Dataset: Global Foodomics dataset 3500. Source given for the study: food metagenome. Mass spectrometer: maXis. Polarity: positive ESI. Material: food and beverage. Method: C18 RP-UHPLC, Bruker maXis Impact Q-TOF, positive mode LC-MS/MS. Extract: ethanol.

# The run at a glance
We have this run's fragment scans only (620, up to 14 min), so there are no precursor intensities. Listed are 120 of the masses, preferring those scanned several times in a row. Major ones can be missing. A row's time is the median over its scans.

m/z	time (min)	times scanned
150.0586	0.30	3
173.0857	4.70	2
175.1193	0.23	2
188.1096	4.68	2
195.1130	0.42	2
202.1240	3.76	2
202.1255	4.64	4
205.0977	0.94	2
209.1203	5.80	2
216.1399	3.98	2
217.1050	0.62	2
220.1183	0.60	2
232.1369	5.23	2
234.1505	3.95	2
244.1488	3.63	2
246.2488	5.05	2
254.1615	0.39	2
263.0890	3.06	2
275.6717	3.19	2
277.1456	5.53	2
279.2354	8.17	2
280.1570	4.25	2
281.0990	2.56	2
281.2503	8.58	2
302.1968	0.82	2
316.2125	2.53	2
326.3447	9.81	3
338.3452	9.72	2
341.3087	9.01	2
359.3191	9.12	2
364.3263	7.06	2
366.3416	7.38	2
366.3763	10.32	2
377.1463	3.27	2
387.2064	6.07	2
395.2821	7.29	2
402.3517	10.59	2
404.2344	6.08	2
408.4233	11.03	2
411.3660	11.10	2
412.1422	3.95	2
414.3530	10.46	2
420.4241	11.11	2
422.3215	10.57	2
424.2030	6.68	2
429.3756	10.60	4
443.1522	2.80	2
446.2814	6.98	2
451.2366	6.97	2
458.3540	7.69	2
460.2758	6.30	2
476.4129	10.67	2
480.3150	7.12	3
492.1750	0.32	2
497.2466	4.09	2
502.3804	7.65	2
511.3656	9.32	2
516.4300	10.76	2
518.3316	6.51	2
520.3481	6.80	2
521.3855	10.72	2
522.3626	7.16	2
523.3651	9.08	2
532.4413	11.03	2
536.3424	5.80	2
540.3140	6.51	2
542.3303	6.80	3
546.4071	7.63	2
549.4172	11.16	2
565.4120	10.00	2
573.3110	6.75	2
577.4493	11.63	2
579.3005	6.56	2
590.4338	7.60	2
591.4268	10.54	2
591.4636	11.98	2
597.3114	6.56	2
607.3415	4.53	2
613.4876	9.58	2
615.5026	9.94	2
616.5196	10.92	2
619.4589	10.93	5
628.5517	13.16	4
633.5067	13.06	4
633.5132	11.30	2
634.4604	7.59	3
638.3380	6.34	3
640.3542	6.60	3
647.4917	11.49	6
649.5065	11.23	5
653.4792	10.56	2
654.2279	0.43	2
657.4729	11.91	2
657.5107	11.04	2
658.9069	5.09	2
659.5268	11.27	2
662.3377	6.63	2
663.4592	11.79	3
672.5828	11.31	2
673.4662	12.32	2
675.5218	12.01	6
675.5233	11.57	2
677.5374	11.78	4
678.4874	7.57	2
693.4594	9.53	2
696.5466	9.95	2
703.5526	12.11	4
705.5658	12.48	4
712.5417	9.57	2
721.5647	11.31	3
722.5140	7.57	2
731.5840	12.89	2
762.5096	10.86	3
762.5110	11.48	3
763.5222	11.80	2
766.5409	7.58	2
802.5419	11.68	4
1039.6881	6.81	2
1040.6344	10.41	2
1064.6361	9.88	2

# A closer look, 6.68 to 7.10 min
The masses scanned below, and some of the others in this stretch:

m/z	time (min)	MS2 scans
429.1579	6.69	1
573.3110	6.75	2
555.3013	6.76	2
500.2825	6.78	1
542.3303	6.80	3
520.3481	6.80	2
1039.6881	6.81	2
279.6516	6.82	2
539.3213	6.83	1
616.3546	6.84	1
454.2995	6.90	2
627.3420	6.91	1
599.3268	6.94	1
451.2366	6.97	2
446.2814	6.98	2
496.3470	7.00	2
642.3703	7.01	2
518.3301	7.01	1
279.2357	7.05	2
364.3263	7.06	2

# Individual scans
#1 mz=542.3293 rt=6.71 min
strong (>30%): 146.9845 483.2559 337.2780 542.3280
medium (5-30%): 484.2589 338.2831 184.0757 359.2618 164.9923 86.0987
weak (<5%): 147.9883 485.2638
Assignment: C26H50NNaO7P+; most likely C26H50NO7P as [M+Na]+. No structure assigned. Estimated probability 1.00. Class: Glycerophospholipids.
Assigned peaks: 542.3280 C26H50NNaO7P+ (precursor); 359.2618 C23H35O3+; 164.9923 C2H7NaO5P+; 146.9845 C4H4O4P+

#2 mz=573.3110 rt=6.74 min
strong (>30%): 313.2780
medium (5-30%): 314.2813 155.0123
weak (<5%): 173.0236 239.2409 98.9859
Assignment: Probably LPI 16:0, C25H49O12P, as [M+H]+. Estimated probability 0.90.
Assigned peaks: 313.2780 C19H37O3+

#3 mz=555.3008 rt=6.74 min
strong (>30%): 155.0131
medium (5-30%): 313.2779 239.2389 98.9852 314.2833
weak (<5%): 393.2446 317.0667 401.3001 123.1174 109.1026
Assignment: Probably LPI 16:0, C25H49O12P, as [M+H-H2O]+. Estimated probability 0.74.
Assigned peaks: 393.2446 C19H38O6P+; 317.0667 C9H18O10P+; 313.2779 C19H37O3+; 239.2389 C16H31O+; 98.9852 H4O4P+

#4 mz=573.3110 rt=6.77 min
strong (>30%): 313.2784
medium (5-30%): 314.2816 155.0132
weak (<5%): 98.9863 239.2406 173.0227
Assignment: Probably LPI 16:0, C25H49O12P, as [M+H]+. Estimated probability 0.90.
Assigned peaks: 313.2784 C19H37O3+

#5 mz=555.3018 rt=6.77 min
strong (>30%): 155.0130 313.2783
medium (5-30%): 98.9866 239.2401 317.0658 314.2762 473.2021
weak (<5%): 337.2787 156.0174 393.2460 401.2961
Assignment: Probably LPI 16:0, C25H49O12P, as [M+H-H2O]+. Estimated probability 0.74.
Assigned peaks: 337.2787 C21H37O3+; 317.0658 C9H18O10P+; 313.2783 C19H37O3+; 239.2401 C16H31O+

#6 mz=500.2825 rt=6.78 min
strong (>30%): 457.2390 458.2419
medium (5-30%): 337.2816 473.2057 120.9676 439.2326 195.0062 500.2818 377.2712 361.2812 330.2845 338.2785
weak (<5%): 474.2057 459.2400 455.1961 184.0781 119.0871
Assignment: Ion formula probably C25H43NO7P+. This spectrum alone may not be enough to confirm it. Estimated probability 0.54.
Assigned peaks: 500.2818 C25H43NO7P+ (precursor); 457.2390 C23H38O7P+ loss of C2H5N; 377.2712 C23H37O4+; 195.0062 C5H8O6P+; 120.9676 C2H2O4P+

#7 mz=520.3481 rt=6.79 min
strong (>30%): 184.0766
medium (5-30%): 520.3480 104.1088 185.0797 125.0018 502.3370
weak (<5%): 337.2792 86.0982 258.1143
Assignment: Elutes with scan 1, and the two masses fit one molecule, C26H50NO7P, as [M+Na]+ there and [M+H]+ here. So this ion is probably C26H51NO7P+.
Assigned peaks: 520.3480 C26H51NO7P+ (precursor); 184.0766 C12H10NO+; 125.0018 C2H6O4P+; 104.1088 C5H14NO+

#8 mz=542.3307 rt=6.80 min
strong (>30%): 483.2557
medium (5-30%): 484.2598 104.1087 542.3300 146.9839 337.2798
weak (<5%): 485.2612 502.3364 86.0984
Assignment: Tentatively the lipid LPC 20:5 (C28H48NO7P, [M+H]+). This scan alone may not settle the call. Estimated probability 0.68.
Assigned peaks: 483.2557 C25H40O7P+ loss of C3H9N; 146.9839 C4H4O4P+; 104.1087 C5H14NO+

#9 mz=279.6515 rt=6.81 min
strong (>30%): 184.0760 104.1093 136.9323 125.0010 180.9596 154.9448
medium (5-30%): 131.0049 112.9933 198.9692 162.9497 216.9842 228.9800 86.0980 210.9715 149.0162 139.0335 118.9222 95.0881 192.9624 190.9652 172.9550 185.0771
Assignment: No formula scored well. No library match.

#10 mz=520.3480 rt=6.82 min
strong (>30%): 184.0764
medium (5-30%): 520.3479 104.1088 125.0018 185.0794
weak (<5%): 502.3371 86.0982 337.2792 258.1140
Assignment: Elutes with scan 1, and together they fit one molecule, C26H50NO7P, as [M+Na]+ there and [M+H]+ here. The ion is then C26H51NO7P+.
Assigned peaks: 520.3479 C26H51NO7P+ (precursor); 184.0764 C12H10NO+; 125.0018 C2H6O4P+; 104.1088 C5H14NO+; 86.0982 C5H12N+

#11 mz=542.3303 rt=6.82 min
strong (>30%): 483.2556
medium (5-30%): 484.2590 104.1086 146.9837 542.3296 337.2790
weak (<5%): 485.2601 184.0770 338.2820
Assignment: Probably LPC 20:5, C28H48NO7P, as [M+H]+. This scan alone may not settle the call. Estimated probability 0.71.
Assigned peaks: 542.3296 C28H49NO7P+ (precursor); 483.2556 C25H40O7P+ loss of C3H9N; 184.0770 C12H10NO+; 146.9837 C4H4O4P+; 104.1086 C5H14NO+

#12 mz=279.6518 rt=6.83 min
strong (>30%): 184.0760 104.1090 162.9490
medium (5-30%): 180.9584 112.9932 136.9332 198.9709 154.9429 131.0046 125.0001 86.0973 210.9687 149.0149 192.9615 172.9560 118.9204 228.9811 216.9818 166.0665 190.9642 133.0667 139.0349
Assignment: No formula scored well. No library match.

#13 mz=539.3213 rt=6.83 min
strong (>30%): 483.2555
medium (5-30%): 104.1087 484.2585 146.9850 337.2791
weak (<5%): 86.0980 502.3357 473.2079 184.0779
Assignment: Precursor loses C4H8 to 483.2555. Low-mass fragments fit 104.1087 C5H14NO+. No formula scored well. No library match.

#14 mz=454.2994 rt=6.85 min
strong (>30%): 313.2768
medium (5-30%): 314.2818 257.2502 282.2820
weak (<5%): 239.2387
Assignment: Composition C21H45NO7P+; not identified further. Estimated probability 1.00.
Assigned peaks: 313.2768 C19H37O3+; 282.2820 C18H36NO+; 257.2502 C16H33O2+; 239.2387 C16H31O+

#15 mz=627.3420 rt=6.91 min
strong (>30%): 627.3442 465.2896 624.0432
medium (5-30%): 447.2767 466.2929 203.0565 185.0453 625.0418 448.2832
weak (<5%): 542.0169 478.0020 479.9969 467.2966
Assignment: C30H52NaO12+; most likely C30H52O12 as [M+Na]+. No structure assigned. Estimated probability 0.84.
Structure candidates for C30H52O12 [M+Na]+, most likely first: CCCCCC=CCC=CCCCCCCCC(=O)OCC1(OC2OC(CO)C(O)C(O)C2O)OC(CO)C(O)C1O: 18%; CCCCCC=CCC=CCCCCCCCC(=O)OC1C(O)C(CO)OC1(CO)OC1OC(CO)C(O)C(O)C1O: 9%; CCCCCC=CCC=CCCCCCCCC(=O)OCC1OC(OC2(CO)OC(CO)C(O)C2O)C(O)C(O)C1O: 9%; CCCCCC=CCC=CCCCCCCCC(=O)C1(O)C(O)C(CO)OC(OC2(CO)OC(CO)C(O)C2O)C1O: 4%; not listed: 60%
Assigned peaks: 627.3442 C30H52NaO12+ (precursor); 465.2896 C26H41O7+; 447.2767 C24H40NaO6+; 203.0565 C8H11O6+; 185.0453 C8H9O5+

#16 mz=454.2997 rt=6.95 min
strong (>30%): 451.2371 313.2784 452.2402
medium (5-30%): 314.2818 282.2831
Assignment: Composition C21H45NO7P+; not identified further. Much of the strong signal is not assigned to this ion.

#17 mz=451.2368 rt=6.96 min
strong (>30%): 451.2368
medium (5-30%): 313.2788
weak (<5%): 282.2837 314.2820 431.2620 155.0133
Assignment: Composition C22H36NaO8+; not identified further. This ion alone may not settle the call.

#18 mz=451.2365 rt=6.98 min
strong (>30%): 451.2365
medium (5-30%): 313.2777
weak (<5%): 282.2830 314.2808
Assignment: Composition C22H36NaO8+; not identified further. This ion alone may not settle the call.

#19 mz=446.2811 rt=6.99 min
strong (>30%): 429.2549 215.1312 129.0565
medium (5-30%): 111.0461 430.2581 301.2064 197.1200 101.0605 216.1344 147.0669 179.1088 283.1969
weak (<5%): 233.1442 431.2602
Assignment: Composition C22H40NO8+; not identified further. Estimated probability 1.00.
Assigned peaks: 429.2549 C22H37O8+ loss of NH3; 197.1200 C11H17O3+; 179.1088 C11H15O2+; 147.0669 C6H11O4+; 129.0565 C6H9O3+; 111.0461 C6H7O2+; 101.0605 C5H9O2+

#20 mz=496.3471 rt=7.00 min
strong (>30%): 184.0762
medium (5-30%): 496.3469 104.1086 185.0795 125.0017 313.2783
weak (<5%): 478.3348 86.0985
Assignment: Composition C24H51NO7P+; not identified further. Estimated probability 0.99.
Assigned peaks: 496.3469 C24H51NO7P+ (precursor); 478.3348 C24H49NO6P+ loss of H2O; 184.0762 C12H10NO+; 125.0017 C2H6O4P+; 104.1086 C5H14NO+

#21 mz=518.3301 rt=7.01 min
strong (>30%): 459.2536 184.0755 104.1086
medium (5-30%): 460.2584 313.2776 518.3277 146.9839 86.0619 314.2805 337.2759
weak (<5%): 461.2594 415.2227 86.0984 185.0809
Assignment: Probably LPC 16:0, C24H50NO7P, as [M+Na]+. Estimated probability 0.85.
Assigned peaks: 518.3277 C24H50NNaO7P+ (precursor); 459.2536 C21H41NaO7P+ loss of C3H9N; 104.1086 C5H14NO+; 86.0619 C4H8NO+

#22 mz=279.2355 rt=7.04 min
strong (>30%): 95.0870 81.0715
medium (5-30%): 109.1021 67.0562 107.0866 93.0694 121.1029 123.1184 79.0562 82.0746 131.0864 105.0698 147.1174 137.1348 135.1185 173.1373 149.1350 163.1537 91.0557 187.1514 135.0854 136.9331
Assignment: Probably FA 18:3, C18H30O2, as [M+H]+. Estimated probability 0.81.
Assigned peaks: 147.1174 C11H15+; 137.1348 C10H17+; 135.1185 C10H15+; 131.0864 C10H11+; 123.1184 C9H15+; 121.1029 C9H13+; 109.1021 C8H13+; 107.0866 C8H11+; 105.0698 C8H9+; 95.0870 C7H11+; 93.0694 C7H9+; 91.0557 C7H7+; 81.0715 C6H9+; 79.0562 C6H7+; 67.0562 C5H7+

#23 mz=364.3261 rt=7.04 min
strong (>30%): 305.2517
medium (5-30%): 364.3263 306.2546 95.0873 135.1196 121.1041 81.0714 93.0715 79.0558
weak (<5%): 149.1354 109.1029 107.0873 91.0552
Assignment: C23H42NO2+; most likely C23H42NO2 as [M]+. No structure assigned. Estimated probability 0.96.
Assigned peaks: 364.3263 C23H42NO2+ (precursor); 305.2517 C20H33O2+ loss of C3H9N; 109.1029 C8H13+; 107.0873 C8H11+; 95.0873 C7H11+; 93.0715 C7H9+; 81.0714 C6H9+; 79.0558 C6H7+

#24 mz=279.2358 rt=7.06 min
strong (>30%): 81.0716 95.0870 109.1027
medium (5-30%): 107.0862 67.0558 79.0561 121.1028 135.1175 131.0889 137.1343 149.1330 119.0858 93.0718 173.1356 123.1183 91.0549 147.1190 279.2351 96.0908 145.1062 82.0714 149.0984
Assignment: Probably FA 18:3, C18H30O2, as [M+H]+. Estimated probability 0.81.
Assigned peaks: 279.2351 C18H31O2+ (precursor); 149.1330 C11H17+; 149.0984 C10H13O+; 147.1190 C11H15+; 137.1343 C10H17+; 135.1175 C10H15+; 123.1183 C9H15+; 121.1028 C9H13+; 119.0858 C9H11+; 109.1027 C8H13+; 107.0862 C8H11+; 95.0870 C7H11+; 93.0718 C7H9+; 91.0549 C7H7+; 81.0716 C6H9+; 79.0561 C6H7+; 67.0558 C5H7+

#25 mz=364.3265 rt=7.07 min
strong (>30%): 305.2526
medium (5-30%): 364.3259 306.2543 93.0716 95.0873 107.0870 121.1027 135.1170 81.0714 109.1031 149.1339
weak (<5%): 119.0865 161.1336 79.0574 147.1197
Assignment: C23H42NO2+; most likely C23H42NO2 as [M]+. No structure assigned. Much of the strong signal is not assigned to this ion.

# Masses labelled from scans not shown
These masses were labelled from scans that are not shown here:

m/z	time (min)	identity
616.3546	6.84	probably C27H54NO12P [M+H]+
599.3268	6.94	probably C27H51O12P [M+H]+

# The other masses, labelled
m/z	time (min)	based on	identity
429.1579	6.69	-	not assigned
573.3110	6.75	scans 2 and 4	likely LPI 16:0, C25H49O12P [M+H]+
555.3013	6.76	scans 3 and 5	likely LPI 16:0, C25H49O12P [M+H-H2O]+
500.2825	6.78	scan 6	tentatively C25H43NO7P+
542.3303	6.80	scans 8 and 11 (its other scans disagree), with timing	likely LPC 20:5, C28H48NO7P [M+H]+, though it may just be [M+Na]+ of the molecule that gives 520.3481 (C26H50NO7P)
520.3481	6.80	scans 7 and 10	probably C26H50NO7P [M+H]+
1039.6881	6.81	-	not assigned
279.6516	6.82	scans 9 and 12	not assigned
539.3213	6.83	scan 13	not assigned
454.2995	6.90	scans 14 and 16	C21H45NO7P+
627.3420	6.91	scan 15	probably C30H52O12 [M+Na]+
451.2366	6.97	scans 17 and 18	probably C22H36NaO8+
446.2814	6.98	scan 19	C22H40NO8+
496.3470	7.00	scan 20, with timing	probably [M+H]+ of the molecule that gives 518.3301 (likely LPC 16:0)
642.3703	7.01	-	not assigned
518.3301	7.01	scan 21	likely LPC 16:0, C24H50NO7P [M+Na]+
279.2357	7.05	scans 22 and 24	likely FA 18:3, C18H30O2 [M+H]+
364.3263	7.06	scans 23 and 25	probably C23H42NO2 [M]+

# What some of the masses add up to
- At 7.01 min, 2 masses probably come from one molecule, likely LPC 16:0 (C24H50NO7P): 518.3301 [M+Na]+ and 496.3470 [M+H]+.